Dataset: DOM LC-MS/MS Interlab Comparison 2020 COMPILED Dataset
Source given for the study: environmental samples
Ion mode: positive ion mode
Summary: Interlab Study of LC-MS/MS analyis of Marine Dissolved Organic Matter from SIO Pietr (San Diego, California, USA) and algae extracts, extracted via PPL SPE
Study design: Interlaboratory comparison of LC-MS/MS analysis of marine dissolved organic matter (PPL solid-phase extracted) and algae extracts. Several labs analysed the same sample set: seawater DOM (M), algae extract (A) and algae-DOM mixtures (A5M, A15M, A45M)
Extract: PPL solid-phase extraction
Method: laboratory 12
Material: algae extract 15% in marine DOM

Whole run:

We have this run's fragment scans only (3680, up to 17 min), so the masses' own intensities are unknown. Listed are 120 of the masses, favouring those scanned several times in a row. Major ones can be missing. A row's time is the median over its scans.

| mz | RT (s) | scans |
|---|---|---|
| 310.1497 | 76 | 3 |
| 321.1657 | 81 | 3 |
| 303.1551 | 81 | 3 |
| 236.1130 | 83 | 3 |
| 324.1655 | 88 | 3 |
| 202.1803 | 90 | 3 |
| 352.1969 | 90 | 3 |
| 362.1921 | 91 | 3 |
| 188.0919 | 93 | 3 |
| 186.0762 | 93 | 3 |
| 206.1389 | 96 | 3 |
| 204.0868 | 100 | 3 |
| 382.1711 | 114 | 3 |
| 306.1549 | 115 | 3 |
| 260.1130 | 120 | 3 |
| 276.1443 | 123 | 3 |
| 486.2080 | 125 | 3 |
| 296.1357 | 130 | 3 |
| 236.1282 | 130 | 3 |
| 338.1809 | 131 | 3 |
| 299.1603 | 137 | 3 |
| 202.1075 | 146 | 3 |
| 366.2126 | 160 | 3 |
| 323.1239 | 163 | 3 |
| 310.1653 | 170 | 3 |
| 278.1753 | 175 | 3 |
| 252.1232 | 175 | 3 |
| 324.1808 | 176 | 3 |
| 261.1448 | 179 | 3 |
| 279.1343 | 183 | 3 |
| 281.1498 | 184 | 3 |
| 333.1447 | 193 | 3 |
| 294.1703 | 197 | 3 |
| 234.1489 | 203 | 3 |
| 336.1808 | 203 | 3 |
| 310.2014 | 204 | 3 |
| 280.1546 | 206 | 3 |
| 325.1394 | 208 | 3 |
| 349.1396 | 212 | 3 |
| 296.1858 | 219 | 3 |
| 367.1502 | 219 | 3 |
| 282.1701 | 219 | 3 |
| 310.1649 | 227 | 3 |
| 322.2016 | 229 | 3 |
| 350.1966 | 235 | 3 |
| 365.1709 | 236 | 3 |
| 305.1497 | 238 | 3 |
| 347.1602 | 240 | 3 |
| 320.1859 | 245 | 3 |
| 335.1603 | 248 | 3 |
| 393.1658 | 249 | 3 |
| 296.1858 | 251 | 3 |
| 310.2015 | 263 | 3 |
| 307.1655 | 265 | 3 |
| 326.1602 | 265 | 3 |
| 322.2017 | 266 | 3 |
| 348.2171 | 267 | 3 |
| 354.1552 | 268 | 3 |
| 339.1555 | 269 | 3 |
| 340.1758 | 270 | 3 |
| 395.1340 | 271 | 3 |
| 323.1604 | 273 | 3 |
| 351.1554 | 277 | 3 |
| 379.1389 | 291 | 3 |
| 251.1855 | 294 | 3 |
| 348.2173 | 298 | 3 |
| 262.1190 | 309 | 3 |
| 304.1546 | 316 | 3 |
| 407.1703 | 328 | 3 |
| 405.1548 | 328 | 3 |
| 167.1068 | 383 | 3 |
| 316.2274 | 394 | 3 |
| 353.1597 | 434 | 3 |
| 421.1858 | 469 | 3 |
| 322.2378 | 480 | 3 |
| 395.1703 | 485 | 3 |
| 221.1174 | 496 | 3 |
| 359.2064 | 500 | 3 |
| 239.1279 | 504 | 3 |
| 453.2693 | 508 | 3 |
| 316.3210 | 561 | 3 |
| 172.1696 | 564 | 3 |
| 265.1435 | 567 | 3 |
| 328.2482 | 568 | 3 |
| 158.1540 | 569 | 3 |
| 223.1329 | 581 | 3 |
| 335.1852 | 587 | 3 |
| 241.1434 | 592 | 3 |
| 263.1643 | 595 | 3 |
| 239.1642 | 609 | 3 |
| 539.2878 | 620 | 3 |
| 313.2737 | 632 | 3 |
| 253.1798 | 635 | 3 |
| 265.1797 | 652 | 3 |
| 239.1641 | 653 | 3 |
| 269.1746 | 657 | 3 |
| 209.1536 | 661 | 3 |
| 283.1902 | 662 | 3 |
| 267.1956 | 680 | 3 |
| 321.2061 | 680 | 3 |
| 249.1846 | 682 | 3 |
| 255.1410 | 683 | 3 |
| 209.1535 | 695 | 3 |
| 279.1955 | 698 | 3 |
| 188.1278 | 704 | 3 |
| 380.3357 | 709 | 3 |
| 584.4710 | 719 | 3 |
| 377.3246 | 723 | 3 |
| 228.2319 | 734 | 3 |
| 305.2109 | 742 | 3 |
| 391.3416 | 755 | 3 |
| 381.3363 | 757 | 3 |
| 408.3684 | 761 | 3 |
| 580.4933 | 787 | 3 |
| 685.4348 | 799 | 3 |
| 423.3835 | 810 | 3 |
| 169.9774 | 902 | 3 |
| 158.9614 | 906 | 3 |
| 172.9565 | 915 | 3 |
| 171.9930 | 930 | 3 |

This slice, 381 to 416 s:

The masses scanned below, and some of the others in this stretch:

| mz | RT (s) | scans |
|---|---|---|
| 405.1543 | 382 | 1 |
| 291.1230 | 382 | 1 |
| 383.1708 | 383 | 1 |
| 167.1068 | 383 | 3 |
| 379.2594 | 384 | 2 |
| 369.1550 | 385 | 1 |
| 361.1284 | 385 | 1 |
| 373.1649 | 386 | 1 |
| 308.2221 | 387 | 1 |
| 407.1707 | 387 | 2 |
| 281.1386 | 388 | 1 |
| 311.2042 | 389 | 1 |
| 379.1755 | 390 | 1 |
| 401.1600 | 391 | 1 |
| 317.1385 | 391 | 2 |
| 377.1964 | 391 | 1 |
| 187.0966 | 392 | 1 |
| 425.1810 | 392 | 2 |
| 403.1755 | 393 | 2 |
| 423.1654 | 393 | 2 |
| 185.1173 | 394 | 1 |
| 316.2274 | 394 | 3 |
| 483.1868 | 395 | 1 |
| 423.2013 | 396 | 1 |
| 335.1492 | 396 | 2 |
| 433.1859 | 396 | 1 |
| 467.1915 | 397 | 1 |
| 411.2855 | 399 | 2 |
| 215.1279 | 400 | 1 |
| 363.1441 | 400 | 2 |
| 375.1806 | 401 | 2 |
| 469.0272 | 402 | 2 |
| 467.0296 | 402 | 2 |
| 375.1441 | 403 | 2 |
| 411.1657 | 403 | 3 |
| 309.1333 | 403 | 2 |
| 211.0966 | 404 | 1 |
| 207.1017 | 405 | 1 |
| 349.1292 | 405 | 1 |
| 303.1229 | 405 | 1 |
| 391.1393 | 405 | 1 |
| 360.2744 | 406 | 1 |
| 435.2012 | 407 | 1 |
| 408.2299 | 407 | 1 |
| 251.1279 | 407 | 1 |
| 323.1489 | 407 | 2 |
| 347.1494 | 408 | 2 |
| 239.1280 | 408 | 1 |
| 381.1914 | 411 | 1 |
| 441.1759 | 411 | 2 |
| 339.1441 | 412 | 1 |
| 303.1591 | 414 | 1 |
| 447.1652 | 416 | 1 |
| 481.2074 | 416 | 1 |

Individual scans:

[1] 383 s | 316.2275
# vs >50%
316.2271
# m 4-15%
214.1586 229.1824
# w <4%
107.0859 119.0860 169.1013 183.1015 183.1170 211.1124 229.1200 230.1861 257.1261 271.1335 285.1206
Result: Tentative composition C20H30NO2+.

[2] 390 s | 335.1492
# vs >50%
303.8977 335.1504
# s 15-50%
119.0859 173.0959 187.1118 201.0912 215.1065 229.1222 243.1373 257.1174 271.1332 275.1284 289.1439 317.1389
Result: The ion is C18H23O6+.
Fragment ions: 119.0859 C9H11+; 173.0959 C12H13O+ (loss of C6H10O5); 187.1118 C13H15O+ (loss of C5H8O5); 201.0912 C13H13O2+ (loss of C5H10O4); 215.1065 C14H15O2+ (loss of C4H8O4); 229.1222 C15H17O2+ (loss of C3H6O4); 257.1174 C16H17O3+ (loss of C2H6O3); 271.1332 C17H19O3+ (loss of CH2O2 + H2O); 275.1284 C16H19O4+ (loss of C2H4O2); 289.1439 C17H21O4+ (loss of CH2O2); 317.1389 C18H21O5+ (loss of H2O); 335.1504 precursor

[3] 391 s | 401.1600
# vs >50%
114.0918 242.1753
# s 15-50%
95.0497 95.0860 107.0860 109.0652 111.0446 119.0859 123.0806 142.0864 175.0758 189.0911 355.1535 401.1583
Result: Tentative composition C22H25O7+.
Fragment ions: 95.0497 C6H7O+; 95.0860 C7H11+; 107.0860 C8H11+; 109.0652 C7H9O+; 111.0446 C6H7O2+; 119.0859 C9H11+; 175.0758 C11H11O2+; 189.0911 C12H13O2+; 401.1583 precursor

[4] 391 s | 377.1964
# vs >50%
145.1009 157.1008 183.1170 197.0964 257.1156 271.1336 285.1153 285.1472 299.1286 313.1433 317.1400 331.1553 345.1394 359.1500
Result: C21H29O6+; most likely C21H28O6 as [M+H]+. No structure assigned.
Fragment ions: 145.1009 C11H13+; 157.1008 C12H13+; 183.1170 C14H15+ (loss of C7H14O6); 197.0964 C14H13O+ (loss of C7H16O5); 271.1336 C17H19O3+ (loss of C4H10O3); 299.1286 C18H19O4+; 313.1433 C19H21O4+; 317.1400 C18H21O5+ (loss of C3H8O); 331.1553 C19H23O5+ (loss of C2H6O)

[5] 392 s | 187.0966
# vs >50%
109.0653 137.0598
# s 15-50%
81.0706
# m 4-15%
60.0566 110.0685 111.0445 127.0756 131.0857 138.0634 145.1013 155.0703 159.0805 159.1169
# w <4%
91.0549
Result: C9H15O4+; most likely C9H14O4 as [M+H]+. No structure assigned.
Fragment ions: 81.0706 C6H9+ (loss of C3H6O4); 109.0653 C7H9O+ (loss of C2H6O3); 111.0445 C6H7O2+ (loss of C3H8O2); 127.0756 C7H11O2+ (loss of C2H4O2); 137.0598 C8H9O2+; 155.0703 C8H11O3+ (loss of CH4O)

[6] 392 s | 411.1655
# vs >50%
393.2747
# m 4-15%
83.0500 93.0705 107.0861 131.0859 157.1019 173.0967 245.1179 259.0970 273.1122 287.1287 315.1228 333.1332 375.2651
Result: C20H27O9+; most likely C20H26O9 as [M+H]+. No structure assigned.
Fragment ions: 83.0500 C5H7O+; 93.0705 C7H9+; 107.0861 C8H11+; 131.0859 C10H11+; 157.1019 C12H13+; 173.0967 C12H13O+; 245.1179 C15H17O3+ (loss of C5H10O6); 259.0970 C15H15O4+ (loss of C5H12O5); 273.1122 C16H17O4+ (loss of C4H10O5); 287.1287 C17H19O4+ (loss of C3H8O5); 315.1228 C18H19O5+; 333.1332 C18H21O6+ (loss of C2H6O3)

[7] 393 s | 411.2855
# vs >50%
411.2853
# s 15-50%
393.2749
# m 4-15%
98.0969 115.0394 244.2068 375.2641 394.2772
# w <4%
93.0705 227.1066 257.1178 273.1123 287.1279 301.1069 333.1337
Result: Tentative composition C22H39N2O5+.
Fragment ions: 93.0705 C7H9+; 98.0969 C6H12N+; 115.0394 C5H7O3+; 244.2068 C17H26N+ (loss of C5H13NO5); 375.2641 C22H35N2O3+ (loss of 2 H2O); 393.2749 C22H37N2O4+ (loss of H2O); 411.2853 precursor

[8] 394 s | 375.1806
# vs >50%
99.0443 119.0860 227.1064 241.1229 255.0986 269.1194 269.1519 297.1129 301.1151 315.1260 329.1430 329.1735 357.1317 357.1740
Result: C21H27O6+; most likely C21H26O6 as [M+H]+. No structure assigned. This scan alone may not settle the call.
Fragment ions: 99.0443 C5H7O2+; 119.0860 C9H11+; 227.1064 C15H15O2+ (loss of C6H12O4); 241.1229 C16H17O2+ (loss of C5H10O4); 297.1129 C18H17O4+

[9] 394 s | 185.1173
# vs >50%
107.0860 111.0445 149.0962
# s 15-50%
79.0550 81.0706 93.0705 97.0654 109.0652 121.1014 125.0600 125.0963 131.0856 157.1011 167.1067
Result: The ion is C10H17O3+.
Fragment ions: 79.0550 C6H7+ (loss of C4H10O3); 81.0706 C6H9+ (loss of C4H8O3); 93.0705 C7H9+ (loss of C3H8O3); 97.0654 C6H9O+ (loss of C4H8O2); 107.0860 C8H11+ (loss of C2H6O3); 109.0652 C7H9O+ (loss of C3H8O2); 111.0445 C6H7O2+ (loss of C4H10O); 125.0600 C7H9O2+ (loss of C3H8O); 125.0963 C8H13O+ (loss of C2H4O2); 131.0856 C10H11+ (loss of 3 H2O); 149.0962 C10H13O+ (loss of 2 H2O); 167.1067 C10H15O2+ (loss of H2O)

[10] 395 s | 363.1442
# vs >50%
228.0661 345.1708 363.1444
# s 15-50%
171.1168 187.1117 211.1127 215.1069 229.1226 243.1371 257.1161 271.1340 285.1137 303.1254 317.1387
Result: C19H23O7+; most likely C19H22O7 as [M+H]+. No structure assigned.
Fragment ions: 171.1168 C13H15+ (loss of C6H8O7); 187.1117 C13H15O+ (loss of C6H8O6); 211.1127 C15H15O+ (loss of C4H8O6); 215.1069 C14H15O2+ (loss of C5H8O5); 229.1226 C15H17O2+ (loss of C4H6O5); 271.1340 C17H19O3+ (loss of C2H4O4); 285.1137 C17H17O4+ (loss of C2H6O3); 317.1387 C18H21O5+ (loss of CH2O2); 363.1444 precursor
Ranked candidates for C19H22O7 [M+H]+: Nagilactone C, CC(C)c1oc(=O)cc2c1C(O)C1OC(=O)C3(C)C(O)C4OC4C2(C)C13 (0.14); CC1C(=O)OC2CC34C5OC(=O)C3(OC3OC(=O)C(C)C34C(C)C5C)C21 (0.04); other (0.82)

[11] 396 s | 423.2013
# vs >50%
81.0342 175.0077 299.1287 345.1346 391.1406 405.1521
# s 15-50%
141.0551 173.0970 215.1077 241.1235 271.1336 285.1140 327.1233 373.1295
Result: C22H31O8+; most likely C22H30O8 as [M+H]+. No structure assigned.
Fragment ions: 81.0342 C5H5O+; 141.0551 C7H9O3+; 173.0970 C12H13O+; 215.1077 C14H15O2+; 241.1235 C16H17O2+ (loss of C6H14O6); 271.1336 C17H19O3+ (loss of C5H12O5); 327.1233 C19H19O5+; 345.1346 C19H21O6+

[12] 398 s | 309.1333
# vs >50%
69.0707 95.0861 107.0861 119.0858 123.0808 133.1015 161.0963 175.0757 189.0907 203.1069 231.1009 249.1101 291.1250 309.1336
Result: C16H21O6+; most likely C16H20O6 as [M+H]+. No structure assigned.
Fragment ions: 69.0707 C5H9+; 95.0861 C7H11+; 107.0861 C8H11+; 119.0858 C9H11+ (loss of C7H10O6); 161.0963 C11H13O+ (loss of C5H8O5); 175.0757 C11H11O2+ (loss of C5H10O4); 189.0907 C12H13O2+ (loss of C4H8O4); 203.1069 C13H15O2+ (loss of C3H6O4); 309.1336 precursor

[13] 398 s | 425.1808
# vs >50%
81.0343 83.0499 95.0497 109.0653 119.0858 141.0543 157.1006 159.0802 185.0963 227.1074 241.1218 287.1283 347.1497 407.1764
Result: The ion is C21H29O9+.
Fragment ions: 81.0343 C5H5O+; 83.0499 C5H7O+; 95.0497 C6H7O+; 109.0653 C7H9O+; 119.0858 C9H11+; 141.0543 C7H9O3+; 159.0802 C11H11O+; 185.0963 C13H13O+; 227.1074 C15H15O2+ (loss of C6H14O7); 287.1283 C17H19O4+ (loss of C4H10O5); 347.1497 C19H23O6+ (loss of C2H6O3)

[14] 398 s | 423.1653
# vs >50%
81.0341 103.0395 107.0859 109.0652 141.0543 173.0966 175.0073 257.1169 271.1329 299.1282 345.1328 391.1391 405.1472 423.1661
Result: The ion is C21H27O9+.
Fragment ions: 81.0341 C5H5O+; 103.0395 C4H7O3+; 107.0859 C8H11+; 109.0652 C7H9O+; 141.0543 C7H9O3+; 173.0966 C12H13O+; 271.1329 C17H19O3+ (loss of C4H8O6); 299.1282 C18H19O4+ (loss of C3H8O5); 391.1391 C20H23O8+ (loss of CH4O); 423.1661 precursor

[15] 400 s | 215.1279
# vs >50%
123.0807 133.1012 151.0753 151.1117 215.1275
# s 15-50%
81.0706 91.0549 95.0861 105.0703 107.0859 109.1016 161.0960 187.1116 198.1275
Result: C11H19O4+; most likely C11H18O4 as [M+H]+. No structure assigned.
Fragment ions: 81.0706 C6H9+ (loss of C5H10O4); 91.0549 C7H7+; 95.0861 C7H11+ (loss of C4H8O4); 105.0703 C8H9+; 107.0859 C8H11+ (loss of C3H8O4); 109.1016 C8H13+ (loss of C3H6O4); 151.0753 C9H11O2+; 151.1117 C10H15O+ (loss of CH2O2 + H2O); 161.0960 C11H13O+ (loss of 3 H2O); 215.1275 precursor

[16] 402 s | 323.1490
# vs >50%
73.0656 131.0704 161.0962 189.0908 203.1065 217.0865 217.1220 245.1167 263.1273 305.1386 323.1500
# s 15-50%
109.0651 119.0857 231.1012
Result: C17H23O6+; most likely C17H22O6 as [M+H]+. No structure assigned.
Fragment ions: 73.0656 C4H9O+; 109.0651 C7H9O+; 119.0857 C9H11+; 131.0704 C6H11O3+ (loss of C11H12O3); 161.0962 C11H13O+ (loss of C6H10O5); 189.0908 C12H13O2+ (loss of C5H10O4); 203.1065 C13H15O2+ (loss of C4H8O4); 217.0865 C13H13O3+ (loss of C4H10O3); 217.1220 C14H17O2+ (loss of C3H6O4); 305.1386 C17H21O5+ (loss of H2O); 323.1500 precursor

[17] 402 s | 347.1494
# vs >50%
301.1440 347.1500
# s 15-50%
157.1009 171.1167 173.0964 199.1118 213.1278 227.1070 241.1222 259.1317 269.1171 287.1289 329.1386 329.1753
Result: C19H23O6+; most likely C19H22O6 as [M+H]+. No structure assigned.
Fragment ions: 157.1009 C12H13+ (loss of C7H10O6); 171.1167 C13H15+ (loss of C6H8O6); 173.0964 C12H13O+ (loss of C7H10O5); 199.1118 C14H15O+ (loss of C5H8O5); 213.1278 C15H17O+ (loss of C4H6O5); 227.1070 C15H15O2+ (loss of C4H8O4); 241.1222 C16H17O2+ (loss of C3H6O4); 269.1171 C17H17O3+ (loss of C2H6O3); 287.1289 C17H19O4+ (loss of C2H4O2); 301.1440 C18H21O4+ (loss of CH2O2); 329.1386 C19H21O5+ (loss of H2O); 347.1500 precursor

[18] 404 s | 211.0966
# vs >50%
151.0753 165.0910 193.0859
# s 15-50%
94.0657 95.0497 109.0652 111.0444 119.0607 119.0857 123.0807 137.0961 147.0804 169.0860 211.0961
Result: C11H15O4+; most likely C11H14O4 as [M+H]+. No structure assigned.
Fragment ions: 95.0497 C6H7O+ (loss of C5H8O3); 109.0652 C7H9O+ (loss of C4H6O3); 111.0444 C6H7O2+ (loss of C5H8O2); 119.0857 C9H11+ (loss of C2H4O4); 137.0961 C9H13O+ (loss of C2H2O3); 147.0804 C10H11O+ (loss of CH2O2 + H2O); 151.0753 C9H11O2+ (loss of C2H4O2); 165.0910 C10H13O2+ (loss of CH2O2); 169.0860 C9H13O3+ (loss of C2H2O); 193.0859 C11H13O3+ (loss of H2O); 211.0961 precursor

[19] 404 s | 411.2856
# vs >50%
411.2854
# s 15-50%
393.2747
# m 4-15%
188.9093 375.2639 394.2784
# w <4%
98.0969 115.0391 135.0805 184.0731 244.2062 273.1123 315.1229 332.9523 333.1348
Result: C22H39N2O5+; most likely C22H38N2O5 as [M+H]+. No structure assigned.
Fragment ions: 98.0969 C6H12N+; 115.0391 C5H7O3+; 135.0805 C9H11O+; 244.2062 C17H26N+ (loss of C5H13NO5); 393.2747 C22H37N2O4+ (loss of H2O); 411.2854 precursor

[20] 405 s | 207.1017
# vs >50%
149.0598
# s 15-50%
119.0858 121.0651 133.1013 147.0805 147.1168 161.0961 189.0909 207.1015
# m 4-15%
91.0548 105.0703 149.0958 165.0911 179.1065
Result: The ion is C12H15O3+.
Fragment ions: 91.0548 C7H7+ (loss of C5H8O3); 105.0703 C8H9+ (loss of C4H6O3); 119.0858 C9H11+ (loss of C3H4O3); 121.0651 C8H9O+ (loss of C4H6O2); 147.0805 C10H11O+ (loss of C2H4O2); 149.0598 C9H9O2+ (loss of C3H6O); 149.0958 C10H13O+ (loss of C2H2O2); 161.0961 C11H13O+ (loss of CH2O2); 165.0911 C10H13O2+ (loss of C2H2O); 179.1065 C11H15O2+ (loss of CO); 189.0909 C12H13O2+ (loss of H2O); 207.1015 precursor

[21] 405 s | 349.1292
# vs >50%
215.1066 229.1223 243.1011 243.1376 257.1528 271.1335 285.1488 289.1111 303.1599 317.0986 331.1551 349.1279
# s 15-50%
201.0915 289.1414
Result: Tentative composition C18H21O7+.
Fragment ions: 201.0915 C13H13O2+ (loss of C5H8O5); 215.1066 C14H15O2+ (loss of C4H6O5); 229.1223 C15H17O2+ (loss of C3H4O5); 271.1335 C17H19O3+ (loss of CH2O4); 349.1279 precursor

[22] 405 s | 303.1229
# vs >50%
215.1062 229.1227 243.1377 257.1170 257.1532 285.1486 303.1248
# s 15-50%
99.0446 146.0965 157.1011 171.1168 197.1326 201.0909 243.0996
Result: The ion is C17H19O5+.
Fragment ions: 99.0446 C5H7O2+; 157.1011 C12H13+ (loss of C5H6O5); 171.1168 C13H15+ (loss of C4H4O5); 197.1326 C15H17+ (loss of C2H2O5); 201.0909 C13H13O2+ (loss of C4H6O3); 229.1227 C15H17O2+ (loss of C2H2O3); 303.1248 precursor

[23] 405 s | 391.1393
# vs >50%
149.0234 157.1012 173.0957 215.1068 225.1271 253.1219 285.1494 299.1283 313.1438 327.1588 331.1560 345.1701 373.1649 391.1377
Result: Tentative composition C20H23O8+.
Fragment ions: 149.0234 C8H5O3+; 157.1012 C12H13+; 173.0957 C12H13O+; 215.1068 C14H15O2+ (loss of C6H8O6); 285.1494 C18H21O3+ (loss of C2H2O5); 299.1283 C18H19O4+ (loss of C2H4O4); 313.1438 C19H21O4+ (loss of CH2O4); 391.1377 precursor

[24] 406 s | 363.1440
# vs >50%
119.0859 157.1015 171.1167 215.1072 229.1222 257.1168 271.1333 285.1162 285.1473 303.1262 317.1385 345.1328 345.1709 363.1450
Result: C19H23O7+; most likely C19H22O7 as [M+H]+. No structure assigned.
Fragment ions: 119.0859 C9H11+; 157.1015 C12H13+; 171.1167 C13H15+ (loss of C6H8O7); 215.1072 C14H15O2+ (loss of C5H8O5); 229.1222 C15H17O2+ (loss of C4H6O5); 271.1333 C17H19O3+ (loss of C2H4O4); 317.1385 C18H21O5+ (loss of CH2O2); 363.1450 precursor

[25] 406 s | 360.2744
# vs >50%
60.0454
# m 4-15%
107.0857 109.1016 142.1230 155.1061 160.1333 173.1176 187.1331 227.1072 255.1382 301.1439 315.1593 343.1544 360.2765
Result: C19H38NO5+; most likely C19H37NO5 as [M+H]+. No structure assigned.
Fragment ions: 60.0454 C2H6NO+; 107.0857 C8H11+; 109.1016 C8H13+; 142.1230 C8H16NO+; 160.1333 C8H18NO2+; 173.1176 C9H17O3+ (loss of C10H21NO2); 187.1331 C10H19O3+ (loss of C9H19NO2); 360.2765 precursor

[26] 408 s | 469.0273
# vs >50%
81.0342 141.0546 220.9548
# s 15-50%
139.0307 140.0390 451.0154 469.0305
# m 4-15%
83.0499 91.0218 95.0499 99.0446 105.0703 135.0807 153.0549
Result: By mass alone: 153.0549 C8H9O3+, 135.0807 C9H11O+, 105.0703 C8H9+, 99.0446 C5H7O2+, 95.0499 C6H7O+, 83.0499 C5H7O+, 81.0342 C5H5O+.

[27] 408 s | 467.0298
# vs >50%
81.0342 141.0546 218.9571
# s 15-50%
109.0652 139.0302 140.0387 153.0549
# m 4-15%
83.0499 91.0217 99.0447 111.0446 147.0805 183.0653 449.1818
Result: By mass alone: 153.0549 C8H9O3+, 111.0446 C6H7O2+, 109.0652 C7H9O+, 99.0447 C5H7O2+, 83.0499 C5H7O+, 81.0342 C5H5O+. Ranked ion formulas (unconfirmed): C18H16N2O9PS+ 0.14.

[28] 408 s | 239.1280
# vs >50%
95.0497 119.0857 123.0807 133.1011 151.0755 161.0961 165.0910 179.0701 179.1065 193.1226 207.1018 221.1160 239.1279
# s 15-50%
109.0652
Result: The ion is C13H19O4+.
Fragment ions: 95.0497 C6H7O+ (loss of C7H12O3); 109.0652 C7H9O+ (loss of C6H10O3); 119.0857 C9H11+ (loss of C4H8O4); 151.0755 C9H11O2+ (loss of C4H8O2); 161.0961 C11H13O+ (loss of C2H6O3); 165.0910 C10H13O2+ (loss of C3H6O2); 179.0701 C10H11O3+ (loss of C3H8O); 179.1065 C11H15O2+ (loss of C2H4O2); 193.1226 C12H17O2+ (loss of CH2O2); 207.1018 C12H15O3+ (loss of CH4O); 239.1279 precursor

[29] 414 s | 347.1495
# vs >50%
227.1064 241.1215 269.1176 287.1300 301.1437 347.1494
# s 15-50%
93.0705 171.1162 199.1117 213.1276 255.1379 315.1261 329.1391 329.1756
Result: C19H23O6+; most likely C19H22O6 as [M+H]+. No structure assigned.
Fragment ions: 93.0705 C7H9+; 199.1117 C14H15O+ (loss of C5H8O5); 213.1276 C15H17O+ (loss of C4H6O5); 227.1064 C15H15O2+ (loss of C4H8O4); 255.1379 C17H19O2+ (loss of C2H4O4); 269.1176 C17H17O3+ (loss of C2H6O3); 301.1437 C18H21O4+ (loss of CH2O2); 329.1391 C19H21O5+ (loss of H2O); 347.1494 precursor

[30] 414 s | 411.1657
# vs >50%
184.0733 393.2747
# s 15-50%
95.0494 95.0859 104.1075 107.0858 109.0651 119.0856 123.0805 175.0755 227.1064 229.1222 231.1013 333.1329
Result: By mass alone: 119.0856 C9H11+, 109.0651 C7H9O+, 107.0858 C8H11+, 104.1075 C5H14NO+, 95.0859 C7H11+, 95.0494 C6H7O+.

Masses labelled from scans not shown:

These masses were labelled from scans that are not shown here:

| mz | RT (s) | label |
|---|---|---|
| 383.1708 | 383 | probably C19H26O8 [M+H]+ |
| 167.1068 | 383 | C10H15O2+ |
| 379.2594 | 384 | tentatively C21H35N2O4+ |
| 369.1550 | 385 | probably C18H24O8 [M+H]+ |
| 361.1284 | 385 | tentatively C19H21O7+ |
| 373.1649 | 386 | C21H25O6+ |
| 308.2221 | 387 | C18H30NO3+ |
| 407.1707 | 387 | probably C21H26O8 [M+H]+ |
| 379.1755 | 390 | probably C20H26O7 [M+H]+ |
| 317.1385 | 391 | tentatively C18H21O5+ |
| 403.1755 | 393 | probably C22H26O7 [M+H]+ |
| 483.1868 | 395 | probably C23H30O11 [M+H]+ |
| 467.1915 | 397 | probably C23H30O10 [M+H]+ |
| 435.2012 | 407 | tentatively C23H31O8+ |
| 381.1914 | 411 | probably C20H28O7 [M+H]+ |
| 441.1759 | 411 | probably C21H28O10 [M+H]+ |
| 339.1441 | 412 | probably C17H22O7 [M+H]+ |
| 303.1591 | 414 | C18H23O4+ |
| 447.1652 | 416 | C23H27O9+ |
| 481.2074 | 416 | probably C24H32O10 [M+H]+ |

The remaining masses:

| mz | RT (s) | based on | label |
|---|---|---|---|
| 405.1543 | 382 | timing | probably [M+Na]+ of the molecule that gives 383.1708 (C19H26O8) |
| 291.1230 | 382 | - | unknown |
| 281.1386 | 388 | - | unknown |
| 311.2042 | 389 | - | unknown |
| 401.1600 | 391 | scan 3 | tentatively C22H25O7+ |
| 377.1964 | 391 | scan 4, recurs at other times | probably C21H28O6 [M+H]+ (perhaps background, or a peak's tail) |
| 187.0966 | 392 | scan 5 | probably C9H14O4 [M+H]+ |
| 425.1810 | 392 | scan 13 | C21H29O9+ |
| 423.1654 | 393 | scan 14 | C21H27O9+ |
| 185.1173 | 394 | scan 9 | C10H17O3+ |
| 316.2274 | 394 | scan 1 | tentatively C20H30NO2+ |
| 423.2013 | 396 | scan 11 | probably C22H30O8 [M+H]+ |
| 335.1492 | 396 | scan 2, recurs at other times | C18H23O6+ (perhaps background, or a peak's tail) |
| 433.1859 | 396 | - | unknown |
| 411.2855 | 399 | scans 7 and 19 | probably C22H38N2O5 [M+H]+ |
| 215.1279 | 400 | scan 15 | probably C11H18O4 [M+H]+ |
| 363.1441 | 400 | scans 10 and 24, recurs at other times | probably C19H22O7 [M+H]+ (perhaps background, or a peak's tail) |
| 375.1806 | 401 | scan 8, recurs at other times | probably C21H26O6 [M+H]+ (perhaps background, or a peak's tail) |
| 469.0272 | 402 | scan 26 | unknown |
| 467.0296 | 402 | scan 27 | unknown |
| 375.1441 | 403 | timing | probably [M+H-2H2O]+ of the molecule that gives 411.1657 (C20H26O9) |
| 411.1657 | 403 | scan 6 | probably C20H26O9 [M+H]+ |
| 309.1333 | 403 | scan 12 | probably C16H20O6 [M+H]+ |
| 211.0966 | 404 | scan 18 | probably C11H14O4 [M+H]+ |
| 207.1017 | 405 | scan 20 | C12H15O3+ |
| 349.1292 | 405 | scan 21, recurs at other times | tentatively C18H21O7+ (perhaps background, or a peak's tail) |
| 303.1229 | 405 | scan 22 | C17H19O5+ |
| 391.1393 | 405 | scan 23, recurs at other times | tentatively C20H23O8+ (perhaps background, or a peak's tail) |
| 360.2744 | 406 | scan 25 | probably C19H37NO5 [M+H]+ |
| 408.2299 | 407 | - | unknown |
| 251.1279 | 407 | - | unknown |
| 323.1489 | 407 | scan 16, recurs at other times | probably C17H22O6 [M+H]+ (perhaps background, or a peak's tail) |
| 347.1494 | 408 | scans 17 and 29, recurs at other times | probably C19H22O6 [M+H]+ (perhaps background, or a peak's tail) |
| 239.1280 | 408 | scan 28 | C13H19O4+ |

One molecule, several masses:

- At 383 s, 2 masses probably come from one molecule, C19H26O8: 383.1708 [M+H]+ and 405.1543 [M+Na]+.
- At 403 s, 2 masses probably come from one molecule, C20H26O9: 411.1657 [M+H]+ and 375.1441 [M+H-2H2O]+.